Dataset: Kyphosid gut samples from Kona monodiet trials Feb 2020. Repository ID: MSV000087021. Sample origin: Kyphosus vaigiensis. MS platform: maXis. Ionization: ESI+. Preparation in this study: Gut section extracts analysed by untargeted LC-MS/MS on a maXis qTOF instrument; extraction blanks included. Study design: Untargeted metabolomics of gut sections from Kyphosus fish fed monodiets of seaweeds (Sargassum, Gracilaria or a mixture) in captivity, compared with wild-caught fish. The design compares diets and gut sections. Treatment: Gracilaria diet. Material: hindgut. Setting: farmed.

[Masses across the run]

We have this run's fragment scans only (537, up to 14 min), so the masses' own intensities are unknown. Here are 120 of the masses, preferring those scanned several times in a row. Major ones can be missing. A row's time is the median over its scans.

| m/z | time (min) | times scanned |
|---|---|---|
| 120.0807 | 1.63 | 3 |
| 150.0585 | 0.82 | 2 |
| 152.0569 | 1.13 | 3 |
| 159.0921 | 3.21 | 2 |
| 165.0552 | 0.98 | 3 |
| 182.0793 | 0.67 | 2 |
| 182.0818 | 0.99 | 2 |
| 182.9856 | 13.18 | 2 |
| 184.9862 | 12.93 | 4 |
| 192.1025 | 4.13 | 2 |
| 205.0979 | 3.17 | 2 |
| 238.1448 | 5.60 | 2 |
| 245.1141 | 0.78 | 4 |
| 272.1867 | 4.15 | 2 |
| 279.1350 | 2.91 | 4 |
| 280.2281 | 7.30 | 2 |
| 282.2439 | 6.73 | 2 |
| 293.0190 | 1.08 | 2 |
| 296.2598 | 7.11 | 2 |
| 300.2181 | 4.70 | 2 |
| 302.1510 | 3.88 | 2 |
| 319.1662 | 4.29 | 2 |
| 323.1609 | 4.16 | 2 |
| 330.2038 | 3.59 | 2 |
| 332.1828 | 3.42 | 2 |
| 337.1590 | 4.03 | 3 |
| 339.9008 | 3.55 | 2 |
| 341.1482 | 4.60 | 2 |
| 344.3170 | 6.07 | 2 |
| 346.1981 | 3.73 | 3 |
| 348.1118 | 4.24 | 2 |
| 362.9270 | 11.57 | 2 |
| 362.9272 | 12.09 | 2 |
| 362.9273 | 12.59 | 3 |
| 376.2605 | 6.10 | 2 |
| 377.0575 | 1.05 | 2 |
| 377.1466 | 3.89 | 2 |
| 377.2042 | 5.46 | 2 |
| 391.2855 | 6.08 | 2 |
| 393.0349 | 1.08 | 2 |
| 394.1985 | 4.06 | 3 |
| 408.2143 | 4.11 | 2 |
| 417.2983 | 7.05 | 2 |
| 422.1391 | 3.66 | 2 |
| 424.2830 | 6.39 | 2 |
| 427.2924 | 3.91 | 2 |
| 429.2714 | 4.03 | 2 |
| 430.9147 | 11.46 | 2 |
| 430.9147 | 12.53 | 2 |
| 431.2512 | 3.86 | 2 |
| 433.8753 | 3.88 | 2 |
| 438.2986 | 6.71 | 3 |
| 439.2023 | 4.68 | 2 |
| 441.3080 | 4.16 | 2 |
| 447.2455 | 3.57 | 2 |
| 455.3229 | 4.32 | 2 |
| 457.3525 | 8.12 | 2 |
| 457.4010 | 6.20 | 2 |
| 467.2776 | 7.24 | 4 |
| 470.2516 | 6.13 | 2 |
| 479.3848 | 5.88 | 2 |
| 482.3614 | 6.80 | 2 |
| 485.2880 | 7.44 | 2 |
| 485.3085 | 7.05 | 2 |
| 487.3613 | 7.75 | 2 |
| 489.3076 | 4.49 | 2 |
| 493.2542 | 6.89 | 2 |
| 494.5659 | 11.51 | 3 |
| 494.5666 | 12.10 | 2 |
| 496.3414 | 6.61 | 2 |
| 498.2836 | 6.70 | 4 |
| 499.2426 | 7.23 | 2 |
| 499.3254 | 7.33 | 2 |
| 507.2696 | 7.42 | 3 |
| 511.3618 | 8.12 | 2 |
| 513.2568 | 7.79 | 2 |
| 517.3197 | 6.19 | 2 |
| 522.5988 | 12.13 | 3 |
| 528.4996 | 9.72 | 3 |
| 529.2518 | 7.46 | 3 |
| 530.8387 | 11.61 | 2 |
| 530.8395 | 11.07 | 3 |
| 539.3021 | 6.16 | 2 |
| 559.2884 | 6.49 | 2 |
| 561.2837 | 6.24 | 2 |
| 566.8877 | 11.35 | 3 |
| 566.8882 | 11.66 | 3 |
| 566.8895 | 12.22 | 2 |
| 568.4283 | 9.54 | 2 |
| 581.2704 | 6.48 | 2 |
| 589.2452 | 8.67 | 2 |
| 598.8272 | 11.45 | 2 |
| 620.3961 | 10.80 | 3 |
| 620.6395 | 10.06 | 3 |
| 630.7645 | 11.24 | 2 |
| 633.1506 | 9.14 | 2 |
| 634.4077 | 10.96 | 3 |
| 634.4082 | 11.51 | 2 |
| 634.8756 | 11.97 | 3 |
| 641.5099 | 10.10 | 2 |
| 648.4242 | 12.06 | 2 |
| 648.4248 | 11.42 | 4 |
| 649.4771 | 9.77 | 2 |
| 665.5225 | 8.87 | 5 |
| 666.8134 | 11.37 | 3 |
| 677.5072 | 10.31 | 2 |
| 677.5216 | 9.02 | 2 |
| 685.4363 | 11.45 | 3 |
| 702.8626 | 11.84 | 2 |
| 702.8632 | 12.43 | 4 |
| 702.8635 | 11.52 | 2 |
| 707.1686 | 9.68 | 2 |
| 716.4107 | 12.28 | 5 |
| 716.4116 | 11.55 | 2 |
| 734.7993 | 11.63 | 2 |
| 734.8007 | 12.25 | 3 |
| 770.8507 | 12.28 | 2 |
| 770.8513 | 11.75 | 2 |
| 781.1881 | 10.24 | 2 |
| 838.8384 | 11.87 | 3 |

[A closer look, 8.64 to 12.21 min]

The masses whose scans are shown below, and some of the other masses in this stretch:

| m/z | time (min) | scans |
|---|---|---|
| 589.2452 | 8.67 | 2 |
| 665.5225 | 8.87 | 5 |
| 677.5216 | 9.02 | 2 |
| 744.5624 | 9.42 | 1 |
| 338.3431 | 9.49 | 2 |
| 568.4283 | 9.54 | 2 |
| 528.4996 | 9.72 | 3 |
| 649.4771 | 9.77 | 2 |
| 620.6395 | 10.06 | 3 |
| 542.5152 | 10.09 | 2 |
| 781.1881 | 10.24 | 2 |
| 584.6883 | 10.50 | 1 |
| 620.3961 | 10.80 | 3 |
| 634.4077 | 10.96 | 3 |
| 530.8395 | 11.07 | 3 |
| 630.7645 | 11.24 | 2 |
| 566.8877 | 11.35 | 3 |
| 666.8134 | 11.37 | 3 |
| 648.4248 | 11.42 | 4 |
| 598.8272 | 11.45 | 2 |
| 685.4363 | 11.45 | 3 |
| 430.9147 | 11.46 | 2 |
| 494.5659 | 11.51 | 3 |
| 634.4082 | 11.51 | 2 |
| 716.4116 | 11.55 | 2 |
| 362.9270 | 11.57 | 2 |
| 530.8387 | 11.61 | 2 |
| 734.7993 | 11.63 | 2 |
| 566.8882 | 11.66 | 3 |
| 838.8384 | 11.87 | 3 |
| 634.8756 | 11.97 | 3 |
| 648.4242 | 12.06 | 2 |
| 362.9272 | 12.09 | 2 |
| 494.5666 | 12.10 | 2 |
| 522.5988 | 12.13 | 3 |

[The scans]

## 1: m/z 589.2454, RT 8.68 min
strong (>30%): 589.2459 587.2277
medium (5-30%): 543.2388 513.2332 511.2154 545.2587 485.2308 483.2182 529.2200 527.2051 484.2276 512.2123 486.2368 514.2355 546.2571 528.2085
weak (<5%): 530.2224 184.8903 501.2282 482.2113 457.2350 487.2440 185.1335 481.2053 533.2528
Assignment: Best ion formula, uncertain: C35H33N4O5+.

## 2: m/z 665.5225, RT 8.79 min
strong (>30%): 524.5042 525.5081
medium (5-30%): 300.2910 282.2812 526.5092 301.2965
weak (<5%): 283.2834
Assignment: C35H74N2O7P+; most likely C35H73N2O7P as [M+H]+. No structure assigned. Class: Organic phosphoric acids and derivatives.
Peak assignments:
524.5042 = C33H66NO3+ (loss of C2H8NO4P)
300.2910 = C18H38NO2+

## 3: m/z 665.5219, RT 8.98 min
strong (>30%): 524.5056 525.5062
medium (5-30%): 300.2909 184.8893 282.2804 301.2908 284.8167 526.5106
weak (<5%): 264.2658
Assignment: C35H74N2O7P+; most likely C35H73N2O7P as [M+H]+. No structure assigned. Class: Organic phosphoric acids and derivatives. This scan alone may not settle the call.
Peak assignments:
524.5056 = C33H66NO3+ (loss of C2H8NO4P)
300.2909 = C18H38NO2+
282.2804 = C18H36NO+

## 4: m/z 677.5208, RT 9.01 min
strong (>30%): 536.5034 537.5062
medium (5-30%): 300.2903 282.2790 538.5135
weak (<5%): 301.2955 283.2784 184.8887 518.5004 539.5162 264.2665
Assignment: A weak lead: PE-Cer 34:1;O3, C36H73N2O7P, [M+H]+.
Peak assignments:
536.5034 = C34H66NO3+ (loss of C2H8NO4P)
300.2903 = C18H38NO2+
282.2790 = C18H36NO+

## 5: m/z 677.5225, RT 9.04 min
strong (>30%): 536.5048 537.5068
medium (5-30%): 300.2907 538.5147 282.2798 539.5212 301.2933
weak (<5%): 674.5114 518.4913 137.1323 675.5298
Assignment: A weak lead: PE-Cer 34:1;O3, C36H73N2O7P, [M+H]+.
Peak assignments:
536.5048 = C34H66NO3+ (loss of C2H8NO4P)
300.2907 = C18H38NO2+
282.2798 = C18H36NO+

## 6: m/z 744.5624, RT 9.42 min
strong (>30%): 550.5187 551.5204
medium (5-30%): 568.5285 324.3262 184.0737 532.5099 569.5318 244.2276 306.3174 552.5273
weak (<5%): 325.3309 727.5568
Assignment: C41H78NO10+; most likely C41H77NO10 as [M+H]+. No structure assigned. Class: Sphingolipids.
Peak assignments:
568.5285 = C35H70NO4+ (loss of C6H8O6)
550.5187 = C35H68NO3+ (loss of C6H10O7)
532.5099 = C35H66NO2+
324.3262 = C21H42NO+
244.2276 = C14H30NO2+

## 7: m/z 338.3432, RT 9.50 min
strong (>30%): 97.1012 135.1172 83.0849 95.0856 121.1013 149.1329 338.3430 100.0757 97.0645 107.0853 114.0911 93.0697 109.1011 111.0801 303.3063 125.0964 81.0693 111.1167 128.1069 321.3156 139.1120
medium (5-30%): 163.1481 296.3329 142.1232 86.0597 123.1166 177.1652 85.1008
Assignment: C22H44NO+; most likely C22H43NO as [M+H]+. No structure assigned. Class: Fatty Acyls.
Peak assignments:
338.3430 = precursor
321.3156 = C22H41O+ (loss of NH3)
163.1481 = C12H19+
149.1329 = C11H17+
142.1232 = C8H16NO+ (loss of C14H28)
139.1120 = C9H15O+ (loss of C13H29N)
135.1172 = C10H15+
128.1069 = C7H14NO+
125.0964 = C8H13O+
123.1166 = C9H15+
121.1013 = C9H13+
114.0911 = C6H12NO+
111.1167 = C8H15+
111.0801 = C7H11O+
109.1011 = C8H13+
107.0853 = C8H11+
100.0757 = C5H10NO+
97.1012 = C7H13+
97.0645 = C6H9O+
95.0856 = C7H11+
93.0697 = C7H9+
86.0597 = C4H8NO+
85.1008 = C6H13+
83.0849 = C6H11+
81.0693 = C6H9+

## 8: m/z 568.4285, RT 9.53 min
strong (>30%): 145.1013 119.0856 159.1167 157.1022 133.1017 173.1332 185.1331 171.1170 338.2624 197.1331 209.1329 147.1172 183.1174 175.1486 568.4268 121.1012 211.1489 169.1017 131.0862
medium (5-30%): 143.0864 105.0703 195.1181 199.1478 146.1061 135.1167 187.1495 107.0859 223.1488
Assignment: By mass alone: 173.1332 C13H17+, 171.1170 C13H15+, 169.1017 C13H13+, 159.1167 C12H15+, 147.1172 C11H15+, 145.1013 C11H13+, 135.1167 C10H15+, 133.1017 C10H13+, 131.0862 C10H11+, 121.1012 C9H13+, 119.0856 C9H11+, 107.0859 C8H11+, 105.0703 C8H9+. Tentative formulas, best first: C36H59NO2P+, score 0.08.

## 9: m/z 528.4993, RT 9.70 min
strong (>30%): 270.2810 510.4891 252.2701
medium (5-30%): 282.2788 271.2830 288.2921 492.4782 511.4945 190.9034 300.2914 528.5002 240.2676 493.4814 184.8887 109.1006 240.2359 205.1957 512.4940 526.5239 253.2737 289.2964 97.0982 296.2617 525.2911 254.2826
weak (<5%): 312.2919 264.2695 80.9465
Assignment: Best ion formula, uncertain: C32H66NO4+. This scan alone may not settle the call.

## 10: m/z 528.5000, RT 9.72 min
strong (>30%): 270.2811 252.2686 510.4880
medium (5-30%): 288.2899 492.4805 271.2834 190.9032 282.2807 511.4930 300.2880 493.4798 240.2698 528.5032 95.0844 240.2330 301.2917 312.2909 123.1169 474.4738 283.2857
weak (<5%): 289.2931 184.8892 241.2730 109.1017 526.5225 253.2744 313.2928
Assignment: Composition C32H66NO4+; not identified further.

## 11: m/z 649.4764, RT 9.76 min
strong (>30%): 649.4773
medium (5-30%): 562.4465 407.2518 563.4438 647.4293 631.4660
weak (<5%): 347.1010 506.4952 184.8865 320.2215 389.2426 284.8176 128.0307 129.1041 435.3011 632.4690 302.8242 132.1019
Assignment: C35H66N2NaO7+; most likely C35H66N2O7 as [M+Na]+. No structure assigned. Class: Carboxylic acids and derivatives.
Possible structures for C35H66N2O7 [M+Na]+ (probability):
CCCCCCCCCCCCCCC(=O)OC(CCCCCCC)CCCCCCC(=O)NCC(=O)NC(CO)C(=O)O 9%
CC(C)CCCCCCCCCCCC(=O)OC(CCCCCCCCCC(C)C)CC(=O)NCC(=O)NC(CO)C(=O)O (in silico) 7%
NAGlySer 14:0/16:0, CCCCCCCCCCCCCC(=O)OC(CCCCCCCC)CCCCCCC(=O)NCC(=O)NC(CO)C(=O)O 7%
CC(C)CCCCCCCCCCC(=O)OC(CCCCCCCCCCC(C)C)CC(=O)NCC(=O)NC(CO)C(=O)O (in silico) 5%
not listed 72%
Peak assignments:
649.4773 = precursor
631.4660 = C35H64N2NaO6+ (loss of H2O)
563.4438 = C33H59N2O5+
506.4952 = C33H64NO2+ (loss of C2H2NNaO5)
407.2518 = C20H36N2NaO5+
389.2426 = C20H34N2NaO4+
320.2215 = C19H30NO3+
132.1019 = C6H14NO2+

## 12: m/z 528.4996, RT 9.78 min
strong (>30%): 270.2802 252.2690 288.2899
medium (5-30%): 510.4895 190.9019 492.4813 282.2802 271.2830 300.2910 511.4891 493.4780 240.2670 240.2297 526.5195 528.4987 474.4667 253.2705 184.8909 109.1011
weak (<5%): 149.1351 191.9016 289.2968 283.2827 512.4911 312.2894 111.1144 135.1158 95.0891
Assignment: A weak lead: Cer 32:0;O3, C32H65NO4, [M+H]+.
Peak assignments:
528.4987 = precursor
510.4895 = C32H64NO3+ (loss of H2O)
474.4667 = C32H60NO+ (loss of 3 H2O)
312.2894 = C19H38NO2+
300.2910 = C18H38NO2+
288.2899 = C17H38NO2+
282.2802 = C18H36NO+
270.2802 = C17H36NO+
252.2690 = C17H34N+
240.2670 = C16H34N+
109.1011 = C8H13+

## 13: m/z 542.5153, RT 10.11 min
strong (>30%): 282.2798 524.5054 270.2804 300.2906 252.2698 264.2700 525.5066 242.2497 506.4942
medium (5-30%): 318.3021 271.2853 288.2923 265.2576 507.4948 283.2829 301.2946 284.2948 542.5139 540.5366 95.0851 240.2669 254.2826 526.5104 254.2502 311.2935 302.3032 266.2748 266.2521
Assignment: C33H68NO4+; most likely C33H67NO4 as [M+H]+. No structure assigned. Class: Sphingolipids.
Peak assignments:
542.5139 = precursor
524.5054 = C33H66NO3+ (loss of H2O)
506.4942 = C33H64NO2+ (loss of 2 H2O)
311.2935 = C20H39O2+
300.2906 = C18H38NO2+
284.2948 = C18H38NO+
282.2798 = C18H36NO+
270.2804 = C17H36NO+
254.2826 = C17H36N+
252.2698 = C17H34N+
95.0851 = C7H11+

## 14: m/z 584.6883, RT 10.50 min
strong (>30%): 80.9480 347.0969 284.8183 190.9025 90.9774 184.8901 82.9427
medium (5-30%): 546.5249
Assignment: Reads as inorganic or metal-containing ion.

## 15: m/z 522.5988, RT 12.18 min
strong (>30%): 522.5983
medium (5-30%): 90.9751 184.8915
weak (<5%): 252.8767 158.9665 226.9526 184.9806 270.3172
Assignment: Reads as inorganic or metal-containing ion.

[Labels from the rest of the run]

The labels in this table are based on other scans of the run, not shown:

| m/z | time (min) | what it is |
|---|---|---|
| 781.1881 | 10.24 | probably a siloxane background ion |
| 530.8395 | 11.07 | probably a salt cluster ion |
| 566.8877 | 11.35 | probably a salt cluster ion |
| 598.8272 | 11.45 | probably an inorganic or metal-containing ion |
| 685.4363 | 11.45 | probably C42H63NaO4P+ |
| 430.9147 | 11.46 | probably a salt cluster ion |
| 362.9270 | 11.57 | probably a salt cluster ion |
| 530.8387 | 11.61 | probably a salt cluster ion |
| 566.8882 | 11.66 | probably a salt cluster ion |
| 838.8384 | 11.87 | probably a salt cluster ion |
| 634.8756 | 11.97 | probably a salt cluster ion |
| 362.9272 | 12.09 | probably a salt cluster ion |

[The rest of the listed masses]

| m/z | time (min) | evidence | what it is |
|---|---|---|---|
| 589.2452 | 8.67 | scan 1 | tentatively C35H33N4O5+ |
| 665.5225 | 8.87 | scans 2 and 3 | probably C35H73N2O7P [M+H]+ |
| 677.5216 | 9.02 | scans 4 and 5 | tentatively PE-Cer 34:1;O3, C36H73N2O7P [M+H]+ |
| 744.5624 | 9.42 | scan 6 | probably C41H77NO10 [M+H]+ |
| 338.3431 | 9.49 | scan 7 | probably C22H43NO [M+H]+ |
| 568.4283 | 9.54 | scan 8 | no label |
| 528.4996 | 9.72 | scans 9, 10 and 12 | tentatively Cer 32:0;O3, C32H65NO4 [M+H]+ |
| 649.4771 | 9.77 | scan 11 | probably C35H66N2O7 [M+Na]+ |
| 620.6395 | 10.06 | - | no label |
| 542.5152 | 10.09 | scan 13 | probably C33H67NO4 [M+H]+ |
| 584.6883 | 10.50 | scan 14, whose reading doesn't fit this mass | no label |
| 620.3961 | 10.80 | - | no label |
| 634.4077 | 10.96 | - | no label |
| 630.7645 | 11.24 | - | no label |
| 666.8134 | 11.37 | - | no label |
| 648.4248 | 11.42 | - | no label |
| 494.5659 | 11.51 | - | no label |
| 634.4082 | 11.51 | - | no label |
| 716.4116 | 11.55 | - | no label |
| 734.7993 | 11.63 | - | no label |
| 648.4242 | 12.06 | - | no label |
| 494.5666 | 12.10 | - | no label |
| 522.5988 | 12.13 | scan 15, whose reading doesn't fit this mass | no label |